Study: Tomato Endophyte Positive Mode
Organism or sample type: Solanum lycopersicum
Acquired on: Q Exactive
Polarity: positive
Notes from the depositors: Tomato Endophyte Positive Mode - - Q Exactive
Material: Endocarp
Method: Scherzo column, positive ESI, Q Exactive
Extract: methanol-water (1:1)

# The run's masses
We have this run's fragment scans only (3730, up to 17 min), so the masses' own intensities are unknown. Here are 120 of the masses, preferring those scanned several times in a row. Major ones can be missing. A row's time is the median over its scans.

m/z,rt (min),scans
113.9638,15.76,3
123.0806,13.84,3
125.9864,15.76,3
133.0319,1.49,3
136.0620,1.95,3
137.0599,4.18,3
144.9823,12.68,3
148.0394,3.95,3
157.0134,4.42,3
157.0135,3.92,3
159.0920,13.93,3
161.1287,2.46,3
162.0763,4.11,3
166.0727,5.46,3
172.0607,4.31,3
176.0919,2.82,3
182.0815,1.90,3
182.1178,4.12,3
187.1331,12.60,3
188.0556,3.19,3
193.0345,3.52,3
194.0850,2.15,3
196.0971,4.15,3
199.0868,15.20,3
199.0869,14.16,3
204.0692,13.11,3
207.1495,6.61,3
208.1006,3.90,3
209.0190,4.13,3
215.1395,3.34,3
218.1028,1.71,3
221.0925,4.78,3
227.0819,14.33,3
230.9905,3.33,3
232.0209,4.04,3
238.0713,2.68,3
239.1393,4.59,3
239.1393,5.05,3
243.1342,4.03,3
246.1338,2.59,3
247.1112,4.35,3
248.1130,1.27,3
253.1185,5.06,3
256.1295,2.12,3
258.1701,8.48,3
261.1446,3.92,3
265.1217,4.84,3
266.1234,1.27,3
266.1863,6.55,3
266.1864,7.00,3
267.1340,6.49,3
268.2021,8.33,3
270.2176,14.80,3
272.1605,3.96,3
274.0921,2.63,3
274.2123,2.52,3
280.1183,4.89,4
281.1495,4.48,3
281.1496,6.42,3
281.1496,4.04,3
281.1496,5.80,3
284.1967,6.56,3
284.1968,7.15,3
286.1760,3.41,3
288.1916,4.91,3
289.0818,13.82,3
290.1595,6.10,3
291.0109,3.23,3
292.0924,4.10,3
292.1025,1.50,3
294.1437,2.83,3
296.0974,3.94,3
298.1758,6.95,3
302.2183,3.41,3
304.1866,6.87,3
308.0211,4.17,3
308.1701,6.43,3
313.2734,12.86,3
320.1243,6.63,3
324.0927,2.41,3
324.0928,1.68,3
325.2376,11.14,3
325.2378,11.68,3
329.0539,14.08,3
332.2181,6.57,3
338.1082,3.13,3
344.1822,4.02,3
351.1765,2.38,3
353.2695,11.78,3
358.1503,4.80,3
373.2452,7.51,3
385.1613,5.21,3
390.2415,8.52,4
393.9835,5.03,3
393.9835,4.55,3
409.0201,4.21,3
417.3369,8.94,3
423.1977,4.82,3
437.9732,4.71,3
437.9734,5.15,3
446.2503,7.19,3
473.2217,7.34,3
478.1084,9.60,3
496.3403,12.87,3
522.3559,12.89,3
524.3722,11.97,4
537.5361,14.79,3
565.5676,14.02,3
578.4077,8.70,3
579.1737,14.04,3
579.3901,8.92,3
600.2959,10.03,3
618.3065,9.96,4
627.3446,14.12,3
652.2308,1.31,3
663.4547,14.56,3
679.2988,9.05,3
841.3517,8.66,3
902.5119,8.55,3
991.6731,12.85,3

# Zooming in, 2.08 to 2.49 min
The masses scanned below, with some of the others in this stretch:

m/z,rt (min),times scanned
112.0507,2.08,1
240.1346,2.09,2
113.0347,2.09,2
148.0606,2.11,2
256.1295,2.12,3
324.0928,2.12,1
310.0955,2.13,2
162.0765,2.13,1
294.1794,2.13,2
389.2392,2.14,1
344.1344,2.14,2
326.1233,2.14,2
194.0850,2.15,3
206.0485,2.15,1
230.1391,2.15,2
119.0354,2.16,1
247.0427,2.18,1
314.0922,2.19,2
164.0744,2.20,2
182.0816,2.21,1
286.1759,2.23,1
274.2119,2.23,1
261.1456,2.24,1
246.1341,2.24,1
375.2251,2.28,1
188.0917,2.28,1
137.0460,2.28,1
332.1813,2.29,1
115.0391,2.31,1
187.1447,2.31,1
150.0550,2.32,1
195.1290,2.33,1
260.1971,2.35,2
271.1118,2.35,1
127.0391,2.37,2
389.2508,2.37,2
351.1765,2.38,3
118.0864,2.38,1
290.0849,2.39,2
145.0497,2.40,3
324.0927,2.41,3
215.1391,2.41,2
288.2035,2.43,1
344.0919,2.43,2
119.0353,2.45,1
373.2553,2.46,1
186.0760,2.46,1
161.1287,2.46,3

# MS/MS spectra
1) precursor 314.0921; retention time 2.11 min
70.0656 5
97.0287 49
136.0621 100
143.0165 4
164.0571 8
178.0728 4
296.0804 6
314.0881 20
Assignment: Putatively 5'-Deoxy-5'-(methylsulfinyl)adenosine (C11H15N5O4S, [M+H]+): CS(=O)CC1OC(n2cnc3c(N)ncnc32)C(O)C1O. Compound class: 5'-deoxyribonucleosides.
Peak assignments:
70.0656 C4H8N+
97.0287 C5H5O2+
136.0621 C5H6N5+ protonated adenine
143.0165 C6H7O2S+
164.0571 C6H6N5O+
178.0728 C7H8N5O+

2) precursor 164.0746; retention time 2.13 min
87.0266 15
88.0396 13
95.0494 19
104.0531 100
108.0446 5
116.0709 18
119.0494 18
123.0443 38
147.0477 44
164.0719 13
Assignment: Composition C6H14NO2S+; not identified further. Likely class: Carboxylic acids and derivatives.
Peak assignments:
87.0266 C4H7S+ (loss of C2H7NO2)
88.0396 C3H6NO2+ (loss of C3H8S)
95.0494 C6H7O+
104.0531 C4H10NS+ (loss of C2H4O2)
116.0709 C5H10NO2+ (loss of CH4S)
147.0477 C6H11O2S+ (loss of NH3)

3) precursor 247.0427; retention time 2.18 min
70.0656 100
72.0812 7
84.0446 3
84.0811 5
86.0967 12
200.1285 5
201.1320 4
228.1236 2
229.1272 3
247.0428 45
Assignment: Formula candidates: C5H15N2O5S2+ 0.19.

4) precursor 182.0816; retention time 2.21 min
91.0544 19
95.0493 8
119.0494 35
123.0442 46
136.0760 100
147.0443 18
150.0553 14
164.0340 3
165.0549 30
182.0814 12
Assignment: Composition C9H12NO3+; not identified further. Likely class: Carboxylic acids and derivatives.
Peak assignments:
91.0544 C7H7+ (loss of C2H5NO3)
95.0493 C6H7O+ (loss of C3H5NO2)
119.0494 C8H7O+ (loss of CH5NO2)
123.0442 C7H7O2+ (loss of C2H5NO)
136.0760 C8H10NO+ (loss of CH2O2)
147.0443 C9H7O2+ (loss of H2O + NH3)
150.0553 C8H8NO2+ (loss of CH4O)
165.0549 C9H9O3+ (loss of NH3)
182.0814 C9H12NO3+ precursor

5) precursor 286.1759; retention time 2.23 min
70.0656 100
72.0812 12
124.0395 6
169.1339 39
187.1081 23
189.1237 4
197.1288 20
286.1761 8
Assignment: [M+H]+ of C13H23N3O4; a weak lead is Pro-Val-Ala, CC(NC(=O)C(NC(=O)C1CCCN1)C(C)C)C(=O)O or something close to it. Likely class: Carboxylic acids and derivatives.
Peak assignments:
70.0656 C4H8N+
72.0812 C4H10N+
124.0395 C6H6NO2+
169.1339 C9H17N2O+
187.1081 C8H15N2O3+ (loss of C5H9NO)
189.1237 C8H17N2O3+ (loss of C5H7NO)
197.1288 C10H17N2O2+ (loss of C3H7NO2)
286.1761 C13H24N3O4+ precursor

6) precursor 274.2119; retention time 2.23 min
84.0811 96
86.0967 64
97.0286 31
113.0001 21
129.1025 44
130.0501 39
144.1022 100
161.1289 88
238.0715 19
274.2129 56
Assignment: Ion C13H28N3O3+, likely [M+H]+ of C13H27N3O3; structure open. Likely class: Carboxylic acids and derivatives.
Peak assignments:
84.0811 C5H10N+
86.0967 C5H12N+
97.0286 C5H5O2+
129.1025 C6H13N2O+
130.0501 C5H8NO3+
144.1022 C7H14NO2+
161.1289 C7H17N2O2+
274.2129 C13H28N3O3+ precursor

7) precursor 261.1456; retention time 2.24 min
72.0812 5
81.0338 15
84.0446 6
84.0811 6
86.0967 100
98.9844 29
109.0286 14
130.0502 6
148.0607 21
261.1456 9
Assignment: Best ion formula, uncertain: C11H21N2O5+. Likely class: Carboxylic acids and derivatives.
Peak assignments:
72.0812 C4H10N+
81.0338 C5H5O+
84.0446 C4H6NO+
84.0811 C5H10N+
86.0967 C5H12N+
109.0286 C6H5O2+
130.0502 C5H8NO3+
148.0607 C5H10NO4+
261.1456 C11H21N2O5+ precursor

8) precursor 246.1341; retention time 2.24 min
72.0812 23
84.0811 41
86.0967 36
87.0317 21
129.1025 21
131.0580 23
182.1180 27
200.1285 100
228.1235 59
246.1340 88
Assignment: Composition C11H20NO5+; not identified further. Likely class: Carboxylic acids and derivatives.
Peak assignments:
72.0812 C4H10N+
84.0811 C5H10N+
86.0967 C5H12N+
182.1180 C10H16NO2+ (loss of CH2O2 + H2O)
200.1285 C10H18NO3+ (loss of CH2O2)
228.1235 C11H18NO4+ (loss of H2O)
246.1340 C11H20NO5+ precursor

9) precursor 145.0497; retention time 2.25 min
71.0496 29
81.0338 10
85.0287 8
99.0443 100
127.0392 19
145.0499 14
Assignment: Composition C6H9O4+; not identified further.
Peak assignments:
71.0496 C4H7O+ (loss of C2H2O3)
81.0338 C5H5O+ (loss of CH2O2 + H2O)
85.0287 C4H5O2+ (loss of C2H4O2)
99.0443 C5H7O2+ (loss of CH2O2)
127.0392 C6H7O3+ (loss of H2O)
145.0499 C6H9O4+ precursor

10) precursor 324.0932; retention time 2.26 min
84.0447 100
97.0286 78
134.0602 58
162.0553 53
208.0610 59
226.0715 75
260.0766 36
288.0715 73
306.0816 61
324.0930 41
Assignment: Ion C11H18NO10+, likely [M+H]+ of C11H17NO10; structure open. Likely class: Carboxylic acids and derivatives.
Ranked candidates for C11H17NO10 [M+H]+:
O=C(O)CCC(NC(=O)C1OC(O)C(O)C(O)C1O)C(=O)O (in silico) (12%)
O=C(O)C(CCNC(=O)C1OC(O)C(O)C(O)C1O)C(=O)O (6%)
none of these (82%)
Peak assignments:
84.0447 C4H6NO+
97.0286 C5H5O2+
134.0602 C8H8NO+
162.0553 C9H8NO2+
208.0610 C10H10NO4+
226.0715 C10H12NO5+
260.0766 C10H14NO7+ (loss of CH2O2 + H2O)
288.0715 C11H14NO8+ (loss of 2 H2O)
306.0816 C11H16NO9+ (loss of H2O)
324.0930 C11H18NO10+ precursor

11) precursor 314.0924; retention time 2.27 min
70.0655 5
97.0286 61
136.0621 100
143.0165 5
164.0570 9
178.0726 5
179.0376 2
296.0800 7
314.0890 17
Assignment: 5'-Deoxy-5'-(methylsulfinyl)adenosine, C11H15N5O4S, [M+H]+, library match (level 2). SMILES CS(=O)CC1OC(n2cnc3c(N)ncnc32)C(O)C1O. Class: 5'-deoxyribonucleosides.
Peak assignments:
70.0655 C4H8N+
97.0286 C5H5O2+
136.0621 C5H6N5+ protonated adenine
143.0165 C6H7O2S+
164.0570 C6H6N5O+
178.0726 C7H8N5O+
314.0890 C11H16N5O4S+ precursor

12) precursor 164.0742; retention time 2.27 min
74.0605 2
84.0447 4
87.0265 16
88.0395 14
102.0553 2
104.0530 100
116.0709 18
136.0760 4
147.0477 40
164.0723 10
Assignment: Composition C6H14NO2S+; not identified further. Likely class: Carboxylic acids and derivatives.
Peak assignments:
87.0265 C4H7S+ (loss of C2H7NO2)
88.0395 C3H6NO2+ (loss of C3H8S)
104.0530 C4H10NS+ (loss of C2H4O2)
116.0709 C5H10NO2+ (loss of CH4S)
147.0477 C6H11O2S+ (loss of NH3)

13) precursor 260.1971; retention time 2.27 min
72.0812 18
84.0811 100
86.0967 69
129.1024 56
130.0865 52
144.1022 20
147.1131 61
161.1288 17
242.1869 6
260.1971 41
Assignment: Composition C12H26N3O3+; not identified further. Likely class: Carboxylic acids and derivatives.
Peak assignments:
72.0812 C4H10N+
84.0811 C5H10N+
86.0967 C5H12N+
129.1024 C6H13N2O+
130.0865 C6H12NO2+
144.1022 C7H14NO2+
147.1131 C6H15N2O2+
161.1288 C7H17N2O2+ (loss of C5H9NO)
242.1869 C12H24N3O2+ (loss of H2O)
260.1971 C12H26N3O3+ precursor

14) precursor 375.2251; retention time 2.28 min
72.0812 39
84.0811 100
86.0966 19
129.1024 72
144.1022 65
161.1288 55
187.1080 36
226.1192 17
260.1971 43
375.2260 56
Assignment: Ion C16H31N4O6+, likely [M+H]+ of C16H30N4O6; structure open. Likely class: Polypeptides.
Peak assignments:
72.0812 C4H10N+
84.0811 C5H10N+
86.0966 C5H12N+
129.1024 C6H13N2O+
144.1022 C7H14NO2+
161.1288 C7H17N2O2+
187.1080 C8H15N2O3+
226.1192 C10H16N3O3+
260.1971 C12H26N3O3+
375.2260 C16H31N4O6+ precursor

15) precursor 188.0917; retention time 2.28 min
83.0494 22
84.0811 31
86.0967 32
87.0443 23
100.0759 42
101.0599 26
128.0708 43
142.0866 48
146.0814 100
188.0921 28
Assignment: Composition C8H14NO4+; not identified further.
Peak assignments:
83.0494 C5H7O+
84.0811 C5H10N+
86.0967 C5H12N+
87.0443 C4H7O2+
100.0759 C5H10NO+ (loss of C3H4O3)
101.0599 C5H9O2+ (loss of C3H5NO2)
128.0708 C6H10NO2+ (loss of C2H4O2)
142.0866 C7H12NO2+ (loss of CH2O2)
146.0814 C6H12NO3+ (loss of C2H2O)
188.0921 C8H14NO4+ precursor

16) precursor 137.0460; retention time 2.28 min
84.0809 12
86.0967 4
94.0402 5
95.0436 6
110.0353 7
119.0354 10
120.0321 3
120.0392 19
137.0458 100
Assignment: Ion C5H5N4O+, likely [M+H]+ of C5H4N4O; structure open.

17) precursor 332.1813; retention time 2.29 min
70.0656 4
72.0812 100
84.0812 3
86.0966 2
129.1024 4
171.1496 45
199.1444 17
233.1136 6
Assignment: Ion C14H26N3O6+, likely [M+H]+ of C14H25N3O6; structure open. Likely class: Polypeptides.
Ranked candidates for C14H25N3O6 [M+H]+:
Val-Val-Asp, CC(C)C(N)C(=O)NC(C(=O)NC(CC(=O)O)C(=O)O)C(C)C (48%)
none of these (52%)
Peak assignments:
72.0812 C4H10N+
171.1496 C9H19N2O+
199.1444 C10H19N2O2+
233.1136 C9H17N2O5+ (loss of C5H9NO)

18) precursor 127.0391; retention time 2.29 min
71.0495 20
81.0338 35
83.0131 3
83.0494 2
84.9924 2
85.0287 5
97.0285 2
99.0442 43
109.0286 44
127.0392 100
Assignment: Composition C6H7O3+; not identified further.
Peak assignments:
71.0495 C4H7O+ (loss of C2O2)
81.0338 C5H5O+ (loss of CH2O2)
83.0131 C4H3O2+ (loss of C2H4O)
83.0494 C5H7O+ (loss of CO2)
84.9924 C3HO3+ (loss of C3H6)
85.0287 C4H5O2+ (loss of C2H2O)
97.0285 C5H5O2+ (loss of CH2O)
99.0442 C5H7O2+ (loss of CO)
109.0286 C6H5O2+ (loss of H2O)
127.0392 C6H7O3+ precursor

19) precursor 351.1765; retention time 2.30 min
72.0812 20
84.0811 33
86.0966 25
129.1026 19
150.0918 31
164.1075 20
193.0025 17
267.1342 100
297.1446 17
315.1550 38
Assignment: Ion C14H27N2O8+, likely [M+H]+ of C14H26N2O8; structure open.
Ranked candidates for C14H26N2O8 [M+H]+:
CC(=O)NC(CCCCNCC(=O)C(O)C(O)C(O)CO)C(=O)O (in silico) (12%)
CC(=O)NC(CCCCNCC1(O)OCC(O)C(O)C1O)C(=O)O (5%)
none of these (83%)
Peak assignments:
72.0812 C4H10N+
84.0811 C5H10N+
86.0966 C5H12N+
129.1026 C6H13N2O+
150.0918 C9H12NO+
164.1075 C10H14NO+
267.1342 C13H19N2O4+
297.1446 C14H21N2O5+ (loss of 3 H2O)
315.1550 C14H23N2O6+ (loss of 2 H2O)

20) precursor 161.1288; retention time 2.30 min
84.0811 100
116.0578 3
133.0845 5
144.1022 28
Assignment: Composition C7H17N2O2+; not identified further. Likely class: Carboxylic acids and derivatives.
Peak assignments:
84.0811 C5H10N+ (loss of C2H7NO2)
144.1022 C7H14NO2+ (loss of NH3)

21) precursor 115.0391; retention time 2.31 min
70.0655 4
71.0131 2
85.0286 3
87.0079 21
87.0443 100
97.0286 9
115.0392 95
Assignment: Composition C5H7O3+; not identified further.
Peak assignments:
87.0079 C3H3O3+ (loss of C2H4)
87.0443 C4H7O2+ (loss of CO)
97.0286 C5H5O2+ (loss of H2O)
115.0392 C5H7O3+ precursor

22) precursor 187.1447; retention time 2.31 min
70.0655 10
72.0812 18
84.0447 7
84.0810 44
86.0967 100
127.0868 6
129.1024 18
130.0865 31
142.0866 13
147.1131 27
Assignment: Composition C9H19N2O2+; not identified further. Likely class: Carboxylic acids and derivatives.
Peak assignments:
70.0655 C4H8N+
72.0812 C4H10N+
84.0447 C4H6NO+
84.0810 C5H10N+
86.0967 C5H12N+
127.0868 C6H11N2O+ (loss of C3H8O)
129.1024 C6H13N2O+ (loss of C3H6O)
130.0865 C6H12NO2+ (loss of C3H7N)
142.0866 C7H12NO2+ (loss of C2H7N)
147.1131 C6H15N2O2+ (loss of C3H4)

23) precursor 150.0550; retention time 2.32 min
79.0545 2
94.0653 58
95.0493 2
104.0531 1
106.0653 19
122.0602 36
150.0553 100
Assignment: Composition C8H8NO2+; not identified further. Likely class: Pyridines and derivatives.
Peak assignments:
94.0653 C6H8N+ (loss of C2O2)
106.0653 C7H8N+ (loss of CO2)
122.0602 C7H8NO+ (loss of CO)
150.0553 C8H8NO2+ precursor

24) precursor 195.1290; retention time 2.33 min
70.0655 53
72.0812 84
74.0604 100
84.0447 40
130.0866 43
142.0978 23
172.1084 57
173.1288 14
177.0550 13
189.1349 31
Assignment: Small ions: 74.0604 C3H8NO+, 72.0812 C4H10N+.

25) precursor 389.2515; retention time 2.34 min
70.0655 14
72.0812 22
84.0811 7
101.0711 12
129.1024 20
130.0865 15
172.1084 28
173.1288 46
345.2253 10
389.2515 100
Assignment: Ion C16H33N6O5+, likely [M+H]+ of C16H32N6O5; structure open. Likely class: Polypeptides.
Ranked candidates for C16H32N6O5 [M+H]+:
COC(=O)C(CCCN=C(N)N)NC(=O)C(NC(=O)C(N)C(C)O)C(C)C (in silico) (14%)
none of these (86%)
Peak assignments:
70.0655 C4H8N+
72.0812 C4H10N+
84.0811 C5H10N+
101.0711 C4H9N2O+
129.1024 C6H13N2O+
130.0865 C6H12NO2+
172.1084 C7H14N3O2+
173.1288 C8H17N2O2+
345.2253 C14H29N6O4+ (loss of C2H4O)
389.2515 C16H33N6O5+ precursor

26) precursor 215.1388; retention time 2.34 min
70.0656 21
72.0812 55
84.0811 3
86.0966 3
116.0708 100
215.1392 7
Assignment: [M+H]+, C10H18N2O3, C1CCN(C(=O)C(N)C(C)C)C1C(=O)O, Valylproline [level 2]. Compound class: Organic acids and derivatives / Carboxylic acids and derivatives.
Peak assignments:
70.0656 C4H8N+ pyrrolinium (proline/pyrrolidine immonium)
72.0812 C4H10N+ valine immonium
84.0811 C5H10N+
86.0966 C5H12N+
116.0708 C5H10NO2+ (loss of C5H9NO)
215.1392 C10H19N2O3+ precursor

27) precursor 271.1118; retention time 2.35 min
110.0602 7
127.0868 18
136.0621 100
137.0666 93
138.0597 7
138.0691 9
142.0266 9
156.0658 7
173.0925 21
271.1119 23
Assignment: The ion at 136.0621 would be the monomer if this is a proton-bound dimer. Small ions: 173.0925 C7H13N2O3+, 156.0658 C7H10NO3+, 127.0868 C6H11N2O+, 110.0602 C6H8NO+.

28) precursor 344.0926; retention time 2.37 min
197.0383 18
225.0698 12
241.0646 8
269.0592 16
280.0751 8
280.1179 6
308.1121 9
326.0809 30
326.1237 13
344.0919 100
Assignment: Best ion formula, uncertain: C13H18N3O6S+.
Peak assignments:
197.0383 C8H9N2O2S+
225.0698 C10H13N2O2S+
241.0646 C10H13N2O3S+
269.0592 C11H13N2O4S+ (loss of C2H5NO2)
280.0751 C12H14N3O3S+ (loss of CH2O2 + H2O)
326.0809 C13H16N3O5S+ (loss of H2O)
344.0919 C13H18N3O6S+ precursor

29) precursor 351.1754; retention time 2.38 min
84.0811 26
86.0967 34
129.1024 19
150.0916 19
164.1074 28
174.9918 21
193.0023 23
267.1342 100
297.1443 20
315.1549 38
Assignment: Ion C14H27N2O8+, likely [M+H]+ of C14H26N2O8; structure open. Likely class: Carboxylic acids and derivatives.
Ranked candidates for C14H26N2O8 [M+H]+:
CC(C)CC(NCC(=O)C(O)C(O)C(O)CO)C(=O)NCC(=O)O (in silico) (10%)
CC(C)CC(NC(C=O)C(O)C(O)C(O)CO)C(=O)NCC(=O)O (in silico) (3%)
none of these (87%)
Peak assignments:
84.0811 C5H10N+
86.0967 C5H12N+
129.1024 C6H13N2O+
150.0916 C9H12NO+
164.1074 C10H14NO+
267.1342 C13H19N2O4+
297.1443 C14H21N2O5+ (loss of 3 H2O)
315.1549 C14H23N2O6+ (loss of 2 H2O)

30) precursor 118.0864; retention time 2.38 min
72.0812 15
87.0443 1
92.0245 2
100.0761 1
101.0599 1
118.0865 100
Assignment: Composition C5H12NO2+; not identified further.
Peak assignments:
72.0812 C4H10N+ (loss of CH2O2)
87.0443 C4H7O2+ (loss of CH5N)
101.0599 C5H9O2+ (loss of NH3)
118.0865 C5H12NO2+ precursor

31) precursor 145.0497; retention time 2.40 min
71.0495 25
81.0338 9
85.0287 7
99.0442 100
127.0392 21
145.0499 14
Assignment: Composition C6H9O4+; not identified further.
Peak assignments:
71.0495 C4H7O+ (loss of C2H2O3)
81.0338 C5H5O+ (loss of CH2O2 + H2O)
85.0287 C4H5O2+ (loss of C2H4O2)
99.0442 C5H7O2+ (loss of CH2O2)
127.0392 C6H7O3+ (loss of H2O)
145.0499 C6H9O4+ precursor

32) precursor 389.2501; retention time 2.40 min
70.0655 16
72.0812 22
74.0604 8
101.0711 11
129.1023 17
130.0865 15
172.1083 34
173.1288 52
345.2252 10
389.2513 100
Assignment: Ion C16H33N6O5+, likely [M+H]+ of C16H32N6O5; structure open. Likely class: Polypeptides.
Ranked candidates for C16H32N6O5 [M+H]+:
COC(=O)C(CCCN=C(N)N)NC(=O)C(NC(=O)C(N)C(C)O)C(C)C (in silico) (14%)
none of these (86%)
Peak assignments:
70.0655 C4H8N+
72.0812 C4H10N+
74.0604 C3H8NO+
101.0711 C4H9N2O+
129.1023 C6H13N2O+
130.0865 C6H12NO2+
172.1083 C7H14N3O2+
173.1288 C8H17N2O2+
345.2252 C14H29N6O4+ (loss of C2H4O)
389.2513 C16H33N6O5+ precursor

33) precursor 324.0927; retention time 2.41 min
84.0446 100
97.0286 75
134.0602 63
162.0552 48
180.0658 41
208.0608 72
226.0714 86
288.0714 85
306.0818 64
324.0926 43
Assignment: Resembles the [M+H]+ spectrum of a known compound (O=CC(NC(CCC(=O)O)C(=O)O)C(O)C(O)C(O)CO, m/z 310.1133); the precursor differs by +O -H2. That gives C11H17NO10 ([M+H]+). The link is tentative.
Peak assignments:
84.0446 C4H6NO+
97.0286 C5H5O2+
180.0658 C9H10NO3+
208.0608 C10H10NO4+
226.0714 C10H12NO5+
288.0714 C11H14NO8+ (loss of 2 H2O)
306.0818 C11H16NO9+ (loss of H2O)
324.0926 C11H18NO10+ precursor

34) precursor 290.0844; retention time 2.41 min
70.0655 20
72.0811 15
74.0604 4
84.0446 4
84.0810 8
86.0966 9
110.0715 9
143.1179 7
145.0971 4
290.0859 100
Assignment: Small ions: 110.0715 C5H8N3+, 86.0966 C5H12N+, 84.0810 C5H10N+, 84.0446 C4H6NO+, 74.0604 C3H8NO+, 72.0811 C4H10N+, 70.0655 C4H8N+.

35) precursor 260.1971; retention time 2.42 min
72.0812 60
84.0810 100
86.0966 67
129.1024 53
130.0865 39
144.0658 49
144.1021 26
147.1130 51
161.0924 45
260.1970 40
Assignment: Formula C12H25N3O3, ion [M+H]+. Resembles Lysyl-Isoleucine (CCC(C)C(NC(=O)C(N)CCCCN)C(=O)O) but not peak for peak; possibly an isomer. Ambiguous: isoleucyl-lysine (CCC(C)C(N)C(=O)NC(CCCCN)C(=O)O) fits too. Class: Organic acids and derivatives > Carboxylic acids and derivatives.
Peak assignments:
72.0812 C4H10N+
84.0810 C5H10N+
86.0966 C5H12N+
129.1024 C6H13N2O+
130.0865 C6H12NO2+
144.1021 C7H14NO2+
147.1130 C6H15N2O2+
260.1970 C12H26N3O3+ precursor

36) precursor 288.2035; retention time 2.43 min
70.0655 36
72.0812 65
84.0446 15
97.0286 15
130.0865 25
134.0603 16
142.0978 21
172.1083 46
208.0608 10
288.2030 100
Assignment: Ion C12H26N5O3+, likely [M+H]+ of C12H25N5O3; structure open. Likely class: Carboxylic acids and derivatives.
Peak assignments:
70.0655 C4H8N+
72.0812 C4H10N+
84.0446 C4H6NO+
97.0286 C5H5O2+
130.0865 C6H12NO2+
134.0603 C8H8NO+
142.0978 C6H12N3O+
172.1083 C7H14N3O2+
288.2030 C12H26N5O3+ precursor

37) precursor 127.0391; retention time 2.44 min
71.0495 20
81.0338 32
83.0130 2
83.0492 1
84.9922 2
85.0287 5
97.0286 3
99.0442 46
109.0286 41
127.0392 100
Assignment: Composition C6H7O3+; not identified further.
Peak assignments:
71.0495 C4H7O+ (loss of C2O2)
81.0338 C5H5O+ (loss of CH2O2)
83.0130 C4H3O2+ (loss of C2H4O)
84.9922 C3HO3+ (loss of C3H6)
85.0287 C4H5O2+ (loss of C2H2O)
97.0286 C5H5O2+ (loss of CH2O)
99.0442 C5H7O2+ (loss of CO)
109.0286 C6H5O2+ (loss of H2O)
127.0392 C6H7O3+ precursor

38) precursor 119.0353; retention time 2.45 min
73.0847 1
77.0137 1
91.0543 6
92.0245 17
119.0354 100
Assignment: Ion C5H3N4+, likely [M+H]+ of C5H2N4; structure open.
Peak assignments:
77.0137 C4HN2+ (loss of CH2N2)
92.0245 C4H2N3+ (loss of HCN)
119.0354 C5H3N4+ precursor

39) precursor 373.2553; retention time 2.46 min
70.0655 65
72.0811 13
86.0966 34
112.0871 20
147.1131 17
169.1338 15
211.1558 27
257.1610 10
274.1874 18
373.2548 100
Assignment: Ion C16H33N6O4+, likely [M+H]+ of C16H32N6O4; structure open.
Ranked candidates for C16H32N6O4 [M+H]+:
Arg-Val-Val, CC(C)C(NC(=O)C(NC(=O)C(N)CCCN=C(N)N)C(C)C)C(=O)O (41%)
none of these (59%)
Peak assignments:
70.0655 C4H8N+
72.0811 C4H10N+
86.0966 C5H12N+
112.0871 C5H10N3+
147.1131 C6H15N2O2+
169.1338 C9H17N2O+
211.1558 C10H19N4O+
257.1610 C11H21N4O3+
274.1874 C11H24N5O3+ (loss of C5H9NO)
373.2548 C16H33N6O4+ precursor

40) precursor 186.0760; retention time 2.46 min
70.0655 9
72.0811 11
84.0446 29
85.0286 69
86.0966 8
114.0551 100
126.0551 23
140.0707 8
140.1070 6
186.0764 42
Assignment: Composition C8H12NO4+; not identified further.
Peak assignments:
70.0655 C4H8N+
72.0811 C4H10N+
84.0446 C4H6NO+
85.0286 C4H5O2+
86.0966 C5H12N+ (loss of C3O4)
114.0551 C5H8NO2+ (loss of C3H4O2)
126.0551 C6H8NO2+ (loss of C2H4O2)
140.0707 C7H10NO2+ (loss of CH2O2)
186.0764 C8H12NO4+ precursor

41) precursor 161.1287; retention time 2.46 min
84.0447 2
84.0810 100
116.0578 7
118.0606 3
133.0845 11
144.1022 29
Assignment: Composition C7H17N2O2+; not identified further. Likely class: Carboxylic acids and derivatives.
Peak assignments:
84.0810 C5H10N+ (loss of C2H7NO2)
144.1022 C7H14NO2+ (loss of NH3)

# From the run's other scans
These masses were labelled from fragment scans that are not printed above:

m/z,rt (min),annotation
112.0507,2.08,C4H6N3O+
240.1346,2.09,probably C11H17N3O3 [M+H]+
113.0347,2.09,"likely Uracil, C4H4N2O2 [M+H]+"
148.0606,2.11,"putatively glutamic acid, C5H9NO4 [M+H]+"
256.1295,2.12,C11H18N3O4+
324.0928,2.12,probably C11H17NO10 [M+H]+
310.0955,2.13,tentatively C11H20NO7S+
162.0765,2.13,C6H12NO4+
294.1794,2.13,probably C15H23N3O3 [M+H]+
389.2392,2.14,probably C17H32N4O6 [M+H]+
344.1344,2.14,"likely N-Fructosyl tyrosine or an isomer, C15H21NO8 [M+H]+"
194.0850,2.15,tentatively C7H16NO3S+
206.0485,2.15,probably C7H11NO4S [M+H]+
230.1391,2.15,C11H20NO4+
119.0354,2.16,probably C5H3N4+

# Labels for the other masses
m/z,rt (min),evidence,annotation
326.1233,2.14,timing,probably [M+H-H2O]+ of the molecule that gives 344.1344 (likely N-Fructosyl tyrosine or an isomer)
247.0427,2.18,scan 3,unknown
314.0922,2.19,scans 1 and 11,"putatively 5'-Deoxy-5'-(methylsulfinyl)adenosine, C11H15N5O4S [M+H]+"
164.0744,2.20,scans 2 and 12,C6H14NO2S+
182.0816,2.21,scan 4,C9H12NO3+
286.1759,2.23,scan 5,"tentatively Pro-Val-Ala or an isomer, C13H23N3O4 [M+H]+"
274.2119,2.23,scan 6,probably C13H27N3O3 [M+H]+
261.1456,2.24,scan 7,tentatively C11H21N2O5+
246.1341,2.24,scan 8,C11H20NO5+
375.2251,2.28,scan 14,probably C16H30N4O6 [M+H]+
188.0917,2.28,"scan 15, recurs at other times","C8H14NO4+ (perhaps background, or a peak's tail)"
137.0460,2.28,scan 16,probably C5H4N4O [M+H]+
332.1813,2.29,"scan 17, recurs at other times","probably C14H25N3O6 [M+H]+ (perhaps background, or a peak's tail)"
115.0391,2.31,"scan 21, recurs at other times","C5H7O3+ (perhaps background, or a peak's tail)"
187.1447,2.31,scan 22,C9H19N2O2+
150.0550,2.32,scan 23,C8H8NO2+
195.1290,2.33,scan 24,unknown
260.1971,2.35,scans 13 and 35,"tentatively Lysyl-Isoleucine or an isomer, C12H25N3O3 [M+H]+"
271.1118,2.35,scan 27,unknown
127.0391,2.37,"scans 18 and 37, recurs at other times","C6H7O3+ (perhaps background, or a peak's tail)"
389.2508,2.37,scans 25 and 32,probably C16H32N6O5 [M+H]+
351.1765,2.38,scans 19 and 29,probably C14H26N2O8 [M+H]+
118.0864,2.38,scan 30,C5H12NO2+
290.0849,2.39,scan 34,unknown
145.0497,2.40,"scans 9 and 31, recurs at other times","C6H9O4+ (perhaps background, or a peak's tail)"
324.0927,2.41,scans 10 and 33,probably C11H17NO10 [M+H]+
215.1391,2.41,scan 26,"putatively Valylproline, C10H18N2O3 [M+H]+"
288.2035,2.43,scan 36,probably C12H25N5O3 [M+H]+
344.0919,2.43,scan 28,tentatively C13H18N3O6S+
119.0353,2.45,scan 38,probably C5H2N4 [M+H]+
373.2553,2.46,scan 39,probably C16H32N6O4 [M+H]+
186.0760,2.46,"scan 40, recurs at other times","C8H12NO4+ (perhaps background, or a peak's tail)"
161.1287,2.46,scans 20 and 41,C7H17N2O2+

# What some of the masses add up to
- At 2.14 min, 2 masses probably come from one molecule, likely N-Fructosyl tyrosine or an isomer (C15H21NO8): 344.1344 [M+H]+ and 326.1233 [M+H-H2O]+.